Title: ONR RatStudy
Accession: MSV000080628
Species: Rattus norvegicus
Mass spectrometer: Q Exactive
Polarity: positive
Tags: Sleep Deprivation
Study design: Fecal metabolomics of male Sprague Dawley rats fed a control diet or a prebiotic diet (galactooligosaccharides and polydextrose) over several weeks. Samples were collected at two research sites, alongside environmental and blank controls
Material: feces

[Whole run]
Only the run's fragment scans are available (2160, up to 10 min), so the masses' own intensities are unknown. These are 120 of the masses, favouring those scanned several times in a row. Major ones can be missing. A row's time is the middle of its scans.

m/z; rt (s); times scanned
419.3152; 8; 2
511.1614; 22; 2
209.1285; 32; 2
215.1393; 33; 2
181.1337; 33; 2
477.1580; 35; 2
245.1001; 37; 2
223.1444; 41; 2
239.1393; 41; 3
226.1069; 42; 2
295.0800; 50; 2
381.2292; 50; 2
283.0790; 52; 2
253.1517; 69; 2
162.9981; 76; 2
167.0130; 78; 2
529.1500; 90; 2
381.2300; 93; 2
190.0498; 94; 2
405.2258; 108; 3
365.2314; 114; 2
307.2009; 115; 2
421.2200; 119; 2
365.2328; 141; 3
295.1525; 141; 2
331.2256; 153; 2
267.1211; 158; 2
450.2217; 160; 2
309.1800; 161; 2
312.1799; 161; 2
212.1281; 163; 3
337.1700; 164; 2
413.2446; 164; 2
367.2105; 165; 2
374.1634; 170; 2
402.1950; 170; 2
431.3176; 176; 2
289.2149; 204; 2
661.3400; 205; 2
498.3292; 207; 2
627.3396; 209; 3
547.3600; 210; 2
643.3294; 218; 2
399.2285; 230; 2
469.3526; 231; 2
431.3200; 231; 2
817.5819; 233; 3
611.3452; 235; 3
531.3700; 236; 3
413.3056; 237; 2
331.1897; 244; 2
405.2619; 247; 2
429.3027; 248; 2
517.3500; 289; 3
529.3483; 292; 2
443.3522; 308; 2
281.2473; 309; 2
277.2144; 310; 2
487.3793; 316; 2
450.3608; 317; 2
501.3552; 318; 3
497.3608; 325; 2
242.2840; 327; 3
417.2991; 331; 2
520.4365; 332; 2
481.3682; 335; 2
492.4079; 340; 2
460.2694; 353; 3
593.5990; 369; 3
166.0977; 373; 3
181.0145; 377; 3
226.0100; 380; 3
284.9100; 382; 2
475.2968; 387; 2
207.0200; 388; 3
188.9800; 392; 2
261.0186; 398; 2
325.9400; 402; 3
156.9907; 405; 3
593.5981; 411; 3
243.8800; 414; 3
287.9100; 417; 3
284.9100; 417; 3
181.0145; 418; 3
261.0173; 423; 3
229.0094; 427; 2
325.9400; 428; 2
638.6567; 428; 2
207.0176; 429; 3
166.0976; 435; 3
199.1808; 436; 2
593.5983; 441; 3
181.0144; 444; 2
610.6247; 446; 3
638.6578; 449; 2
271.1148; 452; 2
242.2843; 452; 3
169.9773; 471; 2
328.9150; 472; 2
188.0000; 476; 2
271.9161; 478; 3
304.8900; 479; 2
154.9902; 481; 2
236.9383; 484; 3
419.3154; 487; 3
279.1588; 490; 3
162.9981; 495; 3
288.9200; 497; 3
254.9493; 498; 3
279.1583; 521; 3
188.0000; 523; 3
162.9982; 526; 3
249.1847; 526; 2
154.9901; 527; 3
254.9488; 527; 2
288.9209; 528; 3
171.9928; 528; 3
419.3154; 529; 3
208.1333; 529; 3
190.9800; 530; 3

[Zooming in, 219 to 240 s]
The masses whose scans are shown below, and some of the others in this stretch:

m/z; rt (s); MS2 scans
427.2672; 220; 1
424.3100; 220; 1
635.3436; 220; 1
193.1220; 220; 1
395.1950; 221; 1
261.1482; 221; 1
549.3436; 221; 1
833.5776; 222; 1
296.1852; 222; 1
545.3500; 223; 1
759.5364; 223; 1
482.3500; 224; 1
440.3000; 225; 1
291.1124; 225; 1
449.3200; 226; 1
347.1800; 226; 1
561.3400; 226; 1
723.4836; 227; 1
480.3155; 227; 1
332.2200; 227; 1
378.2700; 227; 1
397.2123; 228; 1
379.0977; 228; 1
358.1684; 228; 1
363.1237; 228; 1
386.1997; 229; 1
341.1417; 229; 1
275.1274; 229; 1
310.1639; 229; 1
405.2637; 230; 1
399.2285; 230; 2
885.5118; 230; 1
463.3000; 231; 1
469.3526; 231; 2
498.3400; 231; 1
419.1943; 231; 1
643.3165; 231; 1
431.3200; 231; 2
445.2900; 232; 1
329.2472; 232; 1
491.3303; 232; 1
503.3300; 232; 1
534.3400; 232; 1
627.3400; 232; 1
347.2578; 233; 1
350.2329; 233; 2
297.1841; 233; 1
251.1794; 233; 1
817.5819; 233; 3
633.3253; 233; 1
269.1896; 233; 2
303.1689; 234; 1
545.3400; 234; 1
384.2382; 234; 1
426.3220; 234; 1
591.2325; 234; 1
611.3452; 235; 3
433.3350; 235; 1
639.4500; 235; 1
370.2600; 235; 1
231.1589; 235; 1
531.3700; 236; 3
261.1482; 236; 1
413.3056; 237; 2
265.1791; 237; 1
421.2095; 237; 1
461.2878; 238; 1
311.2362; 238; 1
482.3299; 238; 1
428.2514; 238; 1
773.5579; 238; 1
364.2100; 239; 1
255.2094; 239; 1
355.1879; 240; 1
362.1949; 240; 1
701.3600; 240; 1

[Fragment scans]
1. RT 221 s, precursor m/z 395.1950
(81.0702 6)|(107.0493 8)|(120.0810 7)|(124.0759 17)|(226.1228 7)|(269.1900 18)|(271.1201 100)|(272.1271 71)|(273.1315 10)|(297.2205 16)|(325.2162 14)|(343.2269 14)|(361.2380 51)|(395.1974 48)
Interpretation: Best ion formula, uncertain: C23H27N2O4+. This scan alone may not settle the call. Estimated probability 0.77.
Peaks: 81.0702 C6H9+; 107.0493 C7H7O+; 120.0810 C8H10N+; 124.0759 C7H10NO+; 226.1228 C15H16NO+; 269.1900 C19H25O+; 271.1201 C16H17NO3+•; 272.1271 C16H18NO3+; 395.1974 C23H27N2O4+ (precursor)

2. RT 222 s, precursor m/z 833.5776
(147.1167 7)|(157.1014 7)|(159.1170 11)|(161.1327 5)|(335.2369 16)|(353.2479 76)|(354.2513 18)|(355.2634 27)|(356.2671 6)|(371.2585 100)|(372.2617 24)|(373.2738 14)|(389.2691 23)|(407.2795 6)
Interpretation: Fragments with one fitting formula: 161.1327 C12H17+, 159.1170 C12H15+, 157.1014 C12H13+, 147.1167 C11H15+. Formula: undetermined. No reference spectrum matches.

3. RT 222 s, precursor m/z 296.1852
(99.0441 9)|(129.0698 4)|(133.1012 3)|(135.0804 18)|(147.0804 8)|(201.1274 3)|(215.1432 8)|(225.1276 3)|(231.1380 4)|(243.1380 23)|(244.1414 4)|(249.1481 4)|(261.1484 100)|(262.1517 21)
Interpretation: Best ion formula, uncertain: C16H26NO4+. Estimated probability 0.52.
Peaks: 99.0441 C5H7O2+; 129.0698 C10H9+; 135.0804 C9H11O+; 147.0804 C10H11O+; 215.1432 C15H19O+; 243.1380 C16H19O2+ (2 H2O + NH3 lost); 261.1484 C16H21O3+ (H2O + NH3 lost)

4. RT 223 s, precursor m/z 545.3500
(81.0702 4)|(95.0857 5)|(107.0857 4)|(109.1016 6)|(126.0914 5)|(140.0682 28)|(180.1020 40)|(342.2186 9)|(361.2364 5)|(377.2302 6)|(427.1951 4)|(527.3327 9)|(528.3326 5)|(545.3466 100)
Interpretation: Fragments with one fitting formula: 109.1016 C8H13+, 107.0857 C8H11+, 95.0857 C7H11+, 81.0702 C6H9+. Formula: undetermined. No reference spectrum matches.

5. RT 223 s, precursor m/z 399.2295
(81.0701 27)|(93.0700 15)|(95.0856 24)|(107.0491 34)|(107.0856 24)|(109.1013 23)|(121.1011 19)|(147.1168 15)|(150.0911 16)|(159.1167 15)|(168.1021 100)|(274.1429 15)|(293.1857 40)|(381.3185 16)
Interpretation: Best ion formula, uncertain: C23H31N2O4+. This scan alone may not settle the call. Estimated probability 0.72.
Peaks: 81.0701 C6H9+; 93.0700 C7H9+; 95.0856 C7H11+; 107.0491 C7H7O+; 107.0856 C8H11+; 109.1013 C8H13+; 121.1011 C9H13+; 147.1168 C11H15+; 150.0911 C9H12NO+; 159.1167 C12H15+; 168.1021 C9H14NO2+; 274.1429 C16H20NO3+; 293.1857 C16H25N2O3+

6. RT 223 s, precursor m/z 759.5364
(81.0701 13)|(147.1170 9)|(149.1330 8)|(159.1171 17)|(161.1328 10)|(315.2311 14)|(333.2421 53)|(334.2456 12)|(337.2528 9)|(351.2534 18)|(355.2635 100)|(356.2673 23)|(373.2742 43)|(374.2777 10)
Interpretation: Fragments with one fitting formula: 161.1328 C12H17+, 159.1171 C12H15+, 149.1330 C11H17+, 147.1170 C11H15+, 81.0701 C6H9+. Formula: undetermined. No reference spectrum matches.

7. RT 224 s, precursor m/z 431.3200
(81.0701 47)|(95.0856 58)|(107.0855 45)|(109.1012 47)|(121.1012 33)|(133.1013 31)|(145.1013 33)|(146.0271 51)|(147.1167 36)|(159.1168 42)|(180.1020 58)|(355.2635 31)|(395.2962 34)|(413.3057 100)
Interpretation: Fragments with one fitting formula: 159.1168 C12H15+, 147.1167 C11H15+, 145.1013 C11H13+, 133.1013 C10H13+, 121.1012 C9H13+, 109.1012 C8H13+, 107.0855 C8H11+, 95.0856 C7H11+, 81.0701 C6H9+. Formula: undetermined. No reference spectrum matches.

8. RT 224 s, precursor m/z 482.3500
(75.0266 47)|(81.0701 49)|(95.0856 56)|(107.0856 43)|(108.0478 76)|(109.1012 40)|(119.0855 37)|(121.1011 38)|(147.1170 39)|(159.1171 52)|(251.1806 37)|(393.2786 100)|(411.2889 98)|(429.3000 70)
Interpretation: The ion is C27H48NO6+. This scan alone may not settle the call. Estimated probability 0.95.
Peaks: 81.0701 C6H9+; 95.0856 C7H11+; 107.0856 C8H11+; 109.1012 C8H13+; 119.0855 C9H11+; 121.1011 C9H13+; 147.1170 C11H15+; 159.1171 C12H15+; 251.1806 C19H23+; 393.2786 C27H37O2+; 411.2889 C27H39O3+; 429.3000 C27H41O4+ (2 H2O + NH3 lost)

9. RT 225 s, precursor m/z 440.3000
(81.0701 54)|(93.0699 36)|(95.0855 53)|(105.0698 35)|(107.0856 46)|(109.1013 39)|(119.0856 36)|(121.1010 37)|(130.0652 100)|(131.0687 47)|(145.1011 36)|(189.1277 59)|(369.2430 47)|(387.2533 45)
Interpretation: Best ion formula, uncertain: C24H42NO6+. Estimated probability 0.70.
Peaks: 81.0701 C6H9+; 93.0699 C7H9+; 95.0855 C7H11+; 105.0698 C8H9+; 107.0856 C8H11+; 109.1013 C8H13+; 119.0856 C9H11+; 121.1010 C9H13+; 145.1011 C11H13+; 189.1277 C13H17O+; 369.2430 C24H33O3+; 387.2533 C24H35O4+ (2 H2O + NH3 lost)

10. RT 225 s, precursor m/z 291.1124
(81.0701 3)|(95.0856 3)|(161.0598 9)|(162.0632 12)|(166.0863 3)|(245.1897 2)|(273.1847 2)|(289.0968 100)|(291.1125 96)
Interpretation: Ranked ion formulas (unconfirmed): C18H15N2O2+, score 0.44. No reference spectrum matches.

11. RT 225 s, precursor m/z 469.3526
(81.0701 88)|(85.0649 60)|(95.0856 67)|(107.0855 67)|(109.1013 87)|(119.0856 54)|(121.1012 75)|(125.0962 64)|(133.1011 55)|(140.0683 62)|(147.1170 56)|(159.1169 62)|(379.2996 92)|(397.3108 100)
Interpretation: C27H49O6+; most likely C27H48O6 as [M+H]+. No structure assigned. Estimated probability 0.88.
Peaks: 81.0701 C6H9+; 85.0649 C5H9O+; 95.0856 C7H11+; 107.0855 C8H11+; 109.1013 C8H13+; 119.0856 C9H11+; 121.1012 C9H13+; 125.0962 C8H13O+; 133.1011 C10H13+; 147.1170 C11H15+; 159.1169 C12H15+; 379.2996 C27H39O+; 397.3108 C27H41O2+

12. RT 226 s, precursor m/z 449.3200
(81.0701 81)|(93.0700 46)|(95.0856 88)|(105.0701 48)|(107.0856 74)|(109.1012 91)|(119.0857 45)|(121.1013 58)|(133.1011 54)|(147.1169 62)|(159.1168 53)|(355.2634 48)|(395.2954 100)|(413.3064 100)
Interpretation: Fragments with one fitting formula: 159.1168 C12H15+, 147.1169 C11H15+, 133.1011 C10H13+, 121.1013 C9H13+, 119.0857 C9H11+, 109.1012 C8H13+, 107.0856 C8H11+, 105.0701 C8H9+, 95.0856 C7H11+, 93.0700 C7H9+, 81.0701 C6H9+. Formula: undetermined. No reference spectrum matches.

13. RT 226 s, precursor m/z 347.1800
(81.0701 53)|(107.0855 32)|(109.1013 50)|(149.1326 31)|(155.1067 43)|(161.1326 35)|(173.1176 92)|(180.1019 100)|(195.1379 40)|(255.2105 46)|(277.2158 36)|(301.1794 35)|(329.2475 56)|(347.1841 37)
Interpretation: Fragments with one fitting formula: 161.1326 C12H17+, 149.1326 C11H17+, 109.1013 C8H13+, 107.0855 C8H11+, 81.0701 C6H9+. Formula: undetermined. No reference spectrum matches.

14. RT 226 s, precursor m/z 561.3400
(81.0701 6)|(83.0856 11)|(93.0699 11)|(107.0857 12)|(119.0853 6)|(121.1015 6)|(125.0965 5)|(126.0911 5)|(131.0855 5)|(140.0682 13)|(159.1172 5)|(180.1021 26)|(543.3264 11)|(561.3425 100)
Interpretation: Best ion formula, uncertain: C32H49O8+. Estimated probability 0.55.
Peaks: 81.0701 C6H9+; 83.0856 C6H11+; 93.0699 C7H9+; 107.0857 C8H11+; 119.0853 C9H11+; 121.1015 C9H13+; 125.0965 C8H13O+; 131.0855 C10H11+; 159.1172 C12H15+; 561.3425 C32H49O8+ (precursor)

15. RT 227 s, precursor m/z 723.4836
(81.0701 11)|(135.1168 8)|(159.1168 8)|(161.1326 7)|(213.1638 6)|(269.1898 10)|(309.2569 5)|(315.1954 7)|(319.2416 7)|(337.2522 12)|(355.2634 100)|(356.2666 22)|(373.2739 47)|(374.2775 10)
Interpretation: Best ion formula, uncertain: C42H68NaO8+. Another ion of the same compound would help confirm this. Estimated probability 0.54.
Peaks: 81.0701 C6H9+; 135.1168 C10H15+; 159.1168 C12H15+; 161.1326 C12H17+; 213.1638 C16H21+; 269.1898 C19H25O+; 315.1954 C20H27O3+; 355.2634 C24H35O2+; 373.2739 C24H37O3+

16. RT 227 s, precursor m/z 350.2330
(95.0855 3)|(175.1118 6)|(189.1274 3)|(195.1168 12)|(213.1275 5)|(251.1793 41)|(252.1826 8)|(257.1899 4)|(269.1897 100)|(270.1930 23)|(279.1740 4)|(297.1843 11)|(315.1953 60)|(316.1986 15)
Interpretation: Tentatively CC(C)(O)c1ccc2c(c1)C(O)CC1C(C)(C(=O)O)CCCC21C or a related isomer (C20H28O4, [M+NH4]+). Estimated probability 0.65.
Ranked candidates for C20H28O4 [M+NH4]+: CC(C)(O)c1ccc2c(c1)C(O)CC1C(C)(C(=O)O)CCCC21C: 28%; CC(CO)c1ccc2c(c1)C(O)CC1C(C)(C(=O)O)CCCC21C: 12%; 1beta,7beta-Dihydroxydehydroabietic acid, CC(C)c1ccc2c(c1)C(O)CC1C(C)(C(=O)O)CCC(O)C21C: 5%; CC(C)(O)c1ccc2c(c1)CCC1C(C)(C(=O)O)CCC(O)C21C: 3%; CC(O)(CO)c1ccc2c(c1)CCC1C(C)(C(=O)O)CCCC21C: 3%; something else: 49%
Peaks: 175.1118 C12H15O+; 251.1793 C19H23+; 257.1899 C18H25O+ (C2H7NO3 lost); 269.1897 C19H25O+; 279.1740 C20H23O+; 297.1843 C20H25O2+ (2 H2O + NH3 lost); 315.1953 C20H27O3+ (H2O + NH3 lost)

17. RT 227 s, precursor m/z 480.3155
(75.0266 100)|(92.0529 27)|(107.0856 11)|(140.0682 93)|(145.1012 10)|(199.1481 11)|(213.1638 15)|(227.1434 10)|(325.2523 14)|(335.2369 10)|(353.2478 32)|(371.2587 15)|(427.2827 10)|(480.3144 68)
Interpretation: Best ion formula, uncertain: C27H46NO4S+. Estimated probability 0.59.
Ranked candidates for C27H45NO4S [M+H]+: CSCCNC(=O)CCC(C)C1CCC2C3C(O)CC4CC(O)CCC4(C)C3CC(=O)C12C (in silico): 17%; something else: 83%
Peaks: 75.0266 C3H7S+; 92.0529 C3H10NS+; 107.0856 C8H11+; 145.1012 C11H13+; 199.1481 C15H19+; 213.1638 C16H21+; 227.1434 C16H19O+; 325.2523 C23H33O+; 335.2369 C24H31O+; 353.2478 C24H33O2+; 371.2587 C24H35O3+; 480.3144 C27H46NO4S+ (precursor)

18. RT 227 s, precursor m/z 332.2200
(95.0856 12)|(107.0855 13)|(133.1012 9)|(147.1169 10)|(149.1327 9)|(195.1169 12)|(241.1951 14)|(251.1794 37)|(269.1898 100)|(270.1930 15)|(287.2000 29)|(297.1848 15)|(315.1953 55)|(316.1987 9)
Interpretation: C20H30NO3+; most likely C20H26O3 as [M+NH4]+. No structure assigned. Estimated probability 0.90.
Peaks: 95.0856 C7H11+; 107.0855 C8H11+; 133.1012 C10H13+; 147.1169 C11H15+; 149.1327 C11H17+; 241.1951 C18H25+ (C2H5NO3 lost); 251.1794 C19H23+; 269.1898 C19H25O+ (CH5NO2 lost); 287.2000 C19H27O2+ (CH3NO lost); 297.1848 C20H25O2+ (H2O + NH3 lost); 315.1953 C20H27O3+ (NH3 lost)

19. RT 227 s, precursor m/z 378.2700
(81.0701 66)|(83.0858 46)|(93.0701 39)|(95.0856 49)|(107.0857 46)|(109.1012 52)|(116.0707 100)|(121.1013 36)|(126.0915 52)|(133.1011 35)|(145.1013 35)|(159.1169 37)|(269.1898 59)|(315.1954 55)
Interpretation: Fragments with one fitting formula: 159.1169 C12H15+, 145.1013 C11H13+, 133.1011 C10H13+, 121.1013 C9H13+, 116.0707 C5H10NO2+, 109.1012 C8H13+, 107.0857 C8H11+, 95.0856 C7H11+, 93.0701 C7H9+, 83.0858 C6H11+, 81.0701 C6H9+. Formula: undetermined. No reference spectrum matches.

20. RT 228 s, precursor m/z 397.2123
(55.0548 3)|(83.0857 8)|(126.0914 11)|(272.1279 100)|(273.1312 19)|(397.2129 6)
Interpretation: Best ion formula, uncertain: C23H29N2O4+. Estimated probability 0.67.
Peaks: 83.0857 C6H11+; 126.0914 C7H12NO+; 272.1279 C16H18NO3+; 397.2129 C23H29N2O4+ (precursor)

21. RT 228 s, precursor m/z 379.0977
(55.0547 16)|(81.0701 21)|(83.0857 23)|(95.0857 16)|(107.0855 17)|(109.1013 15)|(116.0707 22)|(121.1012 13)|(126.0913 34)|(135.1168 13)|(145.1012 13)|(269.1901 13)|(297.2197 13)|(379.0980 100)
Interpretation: C17H24KO5S+; most likely C17H24O5S as [M+K]+. No structure assigned. Another ion of the same compound would help confirm this. Estimated probability 0.84.
Peaks: 55.0547 C4H7+; 81.0701 C6H9+; 83.0857 C6H11+; 95.0857 C7H11+; 107.0855 C8H11+; 109.1013 C8H13+; 121.1012 C9H13+; 135.1168 C10H15+; 145.1012 C11H13+; 379.0980 C17H24KO5S+ (precursor)

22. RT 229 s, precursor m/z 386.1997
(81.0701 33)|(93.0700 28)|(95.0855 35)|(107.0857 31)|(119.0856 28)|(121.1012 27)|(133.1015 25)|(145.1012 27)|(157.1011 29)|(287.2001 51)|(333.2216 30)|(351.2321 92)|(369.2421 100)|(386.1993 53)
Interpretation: Fragments with one fitting formula: 157.1011 C12H13+, 145.1012 C11H13+, 133.1015 C10H13+, 121.1012 C9H13+, 119.0856 C9H11+, 107.0857 C8H11+, 95.0855 C7H11+, 93.0700 C7H9+, 81.0701 C6H9+. Formula: undetermined. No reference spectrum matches.

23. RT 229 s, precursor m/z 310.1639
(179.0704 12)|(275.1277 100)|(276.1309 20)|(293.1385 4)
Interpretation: Best ion formula, uncertain: C16H24NO5+. Estimated probability 0.60.
Peaks: 179.0704 C10H11O3+; 275.1277 C16H19O4+ (H2O + NH3 lost)

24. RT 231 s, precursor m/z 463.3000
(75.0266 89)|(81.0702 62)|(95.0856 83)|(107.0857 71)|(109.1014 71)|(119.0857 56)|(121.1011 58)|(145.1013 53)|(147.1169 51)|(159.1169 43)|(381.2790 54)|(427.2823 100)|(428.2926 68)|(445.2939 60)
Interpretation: Fragments with one fitting formula: 159.1169 C12H15+, 147.1169 C11H15+, 145.1013 C11H13+, 121.1011 C9H13+, 119.0857 C9H11+, 109.1014 C8H13+, 107.0857 C8H11+, 95.0856 C7H11+, 81.0702 C6H9+. Formula: undetermined. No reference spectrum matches.

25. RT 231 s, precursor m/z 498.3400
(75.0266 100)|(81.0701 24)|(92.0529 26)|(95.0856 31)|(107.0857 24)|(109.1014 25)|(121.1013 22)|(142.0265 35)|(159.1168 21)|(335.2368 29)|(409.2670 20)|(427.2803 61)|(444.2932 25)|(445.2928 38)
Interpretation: Best ion formula, uncertain: C27H48NO7+. Another ion of the same compound would help confirm this. Estimated probability 0.77.
Peaks: 81.0701 C6H9+; 95.0856 C7H11+; 107.0857 C8H11+; 109.1014 C8H13+; 121.1013 C9H13+; 142.0265 C6H6O4+•; 159.1168 C12H15+; 335.2368 C24H31O+; 444.2932 C23H42NO7+ (C4H6 lost); 445.2928 C27H41O5+ (2 H2O + NH3 lost)

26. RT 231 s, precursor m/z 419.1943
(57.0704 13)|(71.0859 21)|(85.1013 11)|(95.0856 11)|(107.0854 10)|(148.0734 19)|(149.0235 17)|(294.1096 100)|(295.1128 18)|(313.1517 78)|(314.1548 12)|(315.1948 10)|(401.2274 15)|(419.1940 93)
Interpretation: Fragments with one fitting formula: 107.0854 C8H11+, 95.0856 C7H11+, 85.1013 C6H13+, 71.0859 C5H11+, 57.0704 C4H9+. Formula: undetermined. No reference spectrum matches.

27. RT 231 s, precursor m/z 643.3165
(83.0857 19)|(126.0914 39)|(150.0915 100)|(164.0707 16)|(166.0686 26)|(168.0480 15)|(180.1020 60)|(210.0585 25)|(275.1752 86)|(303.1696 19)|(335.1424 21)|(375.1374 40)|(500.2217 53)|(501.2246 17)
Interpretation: C33H47N4O7S+; most likely C33H46N4O7S as [M+H]+. No structure assigned. Estimated probability 0.75.
Peaks: 83.0857 C6H11+; 126.0914 C7H12NO+; 150.0915 C9H12NO+; 164.0707 C9H10NO2+; 166.0686 C9H12NS+; 168.0480 C8H10NOS+; 180.1020 C10H14NO2+; 210.0585 C10H12NO2S+; 275.1752 C16H23N2O2+; 303.1696 C17H23N2O3+; 375.1374 C19H23N2O4S+; 500.2217 C26H34N3O5S+

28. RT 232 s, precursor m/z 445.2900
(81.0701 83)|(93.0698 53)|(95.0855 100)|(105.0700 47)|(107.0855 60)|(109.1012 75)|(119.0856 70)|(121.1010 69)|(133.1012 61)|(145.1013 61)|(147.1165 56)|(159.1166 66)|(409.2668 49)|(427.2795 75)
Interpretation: Losses from the precursor: H2O to 427.2795. Ranked ion formulas (unconfirmed): C22H41N2O7+, score 0.67. Top candidate: [M+H]+ of C22H40N2O7. Assuming C22H41N2O7+: peaks explained: 427.2795 C22H39N2O6+, 159.1166 C12H15+, 147.1165 C11H15+, 145.1013 C11H13+, 133.1012 C10H13+, 121.1010 C9H13+, 119.0856 C9H11+, 109.1012 C8H13+, 107.0855 C8H11+, 105.0700 C8H9+, 95.0855 C7H11+, 93.0698 C7H9+, 81.0701 C6H9+. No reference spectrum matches.

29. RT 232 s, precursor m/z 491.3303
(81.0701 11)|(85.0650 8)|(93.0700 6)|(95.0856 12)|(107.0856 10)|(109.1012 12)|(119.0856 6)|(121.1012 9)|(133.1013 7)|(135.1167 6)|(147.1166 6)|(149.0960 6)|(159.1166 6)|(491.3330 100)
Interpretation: Fragments with one fitting formula: 159.1166 C12H15+, 147.1166 C11H15+, 135.1167 C10H15+, 133.1013 C10H13+, 121.1012 C9H13+, 119.0856 C9H11+, 109.1012 C8H13+, 107.0856 C8H11+, 95.0856 C7H11+, 93.0700 C7H9+, 81.0701 C6H9+. Ranked ion formulas (unconfirmed): C36H43O+, score 0.35. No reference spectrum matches.

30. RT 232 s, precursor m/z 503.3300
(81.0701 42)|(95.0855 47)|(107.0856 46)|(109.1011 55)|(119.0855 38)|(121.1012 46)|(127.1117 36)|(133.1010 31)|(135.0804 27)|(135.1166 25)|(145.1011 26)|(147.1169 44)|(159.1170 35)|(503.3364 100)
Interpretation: Fragments with one fitting formula: 159.1170 C12H15+, 147.1169 C11H15+, 145.1011 C11H13+, 135.1166 C10H15+, 133.1010 C10H13+, 121.1012 C9H13+, 119.0855 C9H11+, 109.1011 C8H13+, 107.0856 C8H11+, 95.0855 C7H11+, 81.0701 C6H9+. Ranked ion formulas (unconfirmed): C29H47N2O3S+, score 0.20; C37H43O+, score 0.14. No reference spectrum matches.

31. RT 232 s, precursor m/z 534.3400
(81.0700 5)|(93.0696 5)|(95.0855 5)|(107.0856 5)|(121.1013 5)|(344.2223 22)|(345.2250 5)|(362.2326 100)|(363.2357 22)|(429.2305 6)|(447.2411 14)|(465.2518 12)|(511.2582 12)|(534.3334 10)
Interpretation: Fragments with one fitting formula: 121.1013 C9H13+, 107.0856 C8H11+, 95.0855 C7H11+. Formula: undetermined. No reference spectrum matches.

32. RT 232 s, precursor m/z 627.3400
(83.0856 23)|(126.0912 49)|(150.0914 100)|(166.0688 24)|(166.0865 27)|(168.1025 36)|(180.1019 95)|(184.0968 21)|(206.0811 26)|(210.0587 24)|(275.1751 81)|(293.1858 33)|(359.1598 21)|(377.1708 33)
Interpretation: C33H47N4O8+; most likely C33H46N4O8 as [M+H]+. No structure assigned. This scan alone may not settle the call. Estimated probability 0.79.
Peaks: 83.0856 C6H11+; 126.0912 C7H12NO+; 150.0914 C9H12NO+; 166.0865 C9H12NO2+; 168.1025 C9H14NO2+; 180.1019 C10H14NO2+; 184.0968 C9H14NO3+; 206.0811 C11H12NO3+; 275.1751 C16H23N2O2+; 293.1858 C16H25N2O3+; 359.1598 C19H23N2O5+; 377.1708 C19H25N2O6+

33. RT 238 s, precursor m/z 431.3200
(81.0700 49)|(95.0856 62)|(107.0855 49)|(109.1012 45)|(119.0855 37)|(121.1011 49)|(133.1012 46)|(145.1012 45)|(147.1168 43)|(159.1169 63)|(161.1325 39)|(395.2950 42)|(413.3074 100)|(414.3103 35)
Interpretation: Fragments with one fitting formula: 161.1325 C12H17+, 159.1169 C12H15+, 147.1168 C11H15+, 145.1012 C11H13+, 133.1012 C10H13+, 121.1011 C9H13+, 119.0855 C9H11+, 109.1012 C8H13+, 107.0855 C8H11+, 95.0856 C7H11+, 81.0700 C6H9+. Ranked ion formulas (unconfirmed): C24H47O4S+, score 0.20. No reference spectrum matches.

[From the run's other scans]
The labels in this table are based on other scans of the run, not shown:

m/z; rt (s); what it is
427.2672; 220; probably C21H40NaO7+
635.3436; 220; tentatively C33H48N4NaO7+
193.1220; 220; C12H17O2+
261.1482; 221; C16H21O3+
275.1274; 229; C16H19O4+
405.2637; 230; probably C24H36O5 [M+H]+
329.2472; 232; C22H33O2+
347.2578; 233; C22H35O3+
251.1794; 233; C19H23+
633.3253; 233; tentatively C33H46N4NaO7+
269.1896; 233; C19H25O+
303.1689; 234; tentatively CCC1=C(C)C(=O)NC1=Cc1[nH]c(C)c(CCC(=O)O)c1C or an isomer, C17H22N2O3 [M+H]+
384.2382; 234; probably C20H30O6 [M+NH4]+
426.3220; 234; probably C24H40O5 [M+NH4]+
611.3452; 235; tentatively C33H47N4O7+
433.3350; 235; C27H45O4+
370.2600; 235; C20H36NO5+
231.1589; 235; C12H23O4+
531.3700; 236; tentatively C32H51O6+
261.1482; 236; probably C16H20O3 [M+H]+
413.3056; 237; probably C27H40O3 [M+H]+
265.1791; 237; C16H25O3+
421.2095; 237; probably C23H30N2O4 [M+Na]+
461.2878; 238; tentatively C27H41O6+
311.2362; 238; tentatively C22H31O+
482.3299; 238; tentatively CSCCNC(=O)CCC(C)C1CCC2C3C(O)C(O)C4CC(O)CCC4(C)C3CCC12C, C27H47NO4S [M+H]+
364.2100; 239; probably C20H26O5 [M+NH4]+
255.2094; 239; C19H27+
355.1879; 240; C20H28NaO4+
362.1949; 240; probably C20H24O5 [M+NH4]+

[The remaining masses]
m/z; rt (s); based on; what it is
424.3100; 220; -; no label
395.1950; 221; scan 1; tentatively C23H27N2O4+
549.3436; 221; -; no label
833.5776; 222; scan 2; no label
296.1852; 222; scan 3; tentatively C16H26NO4+
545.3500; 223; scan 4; no label
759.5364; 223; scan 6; no label
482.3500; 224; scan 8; probably C27H48NO6+
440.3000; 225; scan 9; tentatively C24H42NO6+
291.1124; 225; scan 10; no label
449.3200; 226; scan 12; no label
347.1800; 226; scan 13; no label
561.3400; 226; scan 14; tentatively C32H49O8+
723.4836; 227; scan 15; tentatively C42H68NaO8+
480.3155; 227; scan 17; tentatively C27H46NO4S+
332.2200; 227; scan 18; probably C20H26O3 [M+NH4]+
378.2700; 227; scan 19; no label
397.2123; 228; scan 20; tentatively C23H29N2O4+
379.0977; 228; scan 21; probably C17H24O5S [M+K]+
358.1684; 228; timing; probably [M+NH4]+ of the molecule that gives 379.0977 (C17H24O5S)
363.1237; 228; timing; probably [M+Na]+ of the molecule that gives 379.0977 (C17H24O5S)
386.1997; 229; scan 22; no label
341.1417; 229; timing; probably [M+H]+ of the molecule that gives 379.0977 (C17H24O5S)
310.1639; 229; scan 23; tentatively C16H24NO5+
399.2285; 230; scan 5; tentatively C23H31N2O4+
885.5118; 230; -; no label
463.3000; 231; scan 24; no label
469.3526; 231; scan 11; probably C27H48O6 [M+H]+
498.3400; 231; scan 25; tentatively C27H48NO7+
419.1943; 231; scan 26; no label
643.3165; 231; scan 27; probably C33H46N4O7S [M+H]+
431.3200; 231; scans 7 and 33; no label
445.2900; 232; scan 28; no label
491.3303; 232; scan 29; no label
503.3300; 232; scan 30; no label
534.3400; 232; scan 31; no label
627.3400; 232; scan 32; probably C33H46N4O8 [M+H]+
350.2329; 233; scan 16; tentatively CC(C)(O)c1ccc2c(c1)C(O)CC1C(C)(C(=O)O)CCCC21C or an isomer, C20H28O4 [M+NH4]+
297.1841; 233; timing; probably [M+H-2H2O]+ of the molecule that gives 350.2329 (C20H28O4)
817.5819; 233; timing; probably [2M+H]+ of the molecule that gives 426.3220 (C24H40O5)
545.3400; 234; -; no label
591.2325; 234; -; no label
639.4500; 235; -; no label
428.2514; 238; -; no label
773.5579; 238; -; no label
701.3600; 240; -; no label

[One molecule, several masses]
- At 228 s, 4 masses probably come from one molecule, C17H24O5S: 379.0977 [M+K]+, 341.1417 [M+H]+, 363.1237 [M+Na]+ and 358.1684 [M+NH4]+.
- At 233 s, 2 masses probably come from one molecule, tentatively CC(C)(O)c1ccc2c(c1)C(O)CC1C(C)(C(=O)O)CCCC21C or an isomer (C20H28O4): 350.2329 [M+NH4]+ and 297.1841 [M+H-2H2O]+.
- At 234 s, 2 masses probably come from one molecule, C24H40O5: 426.3220 [M+NH4]+ and 817.5819 [2M+H]+.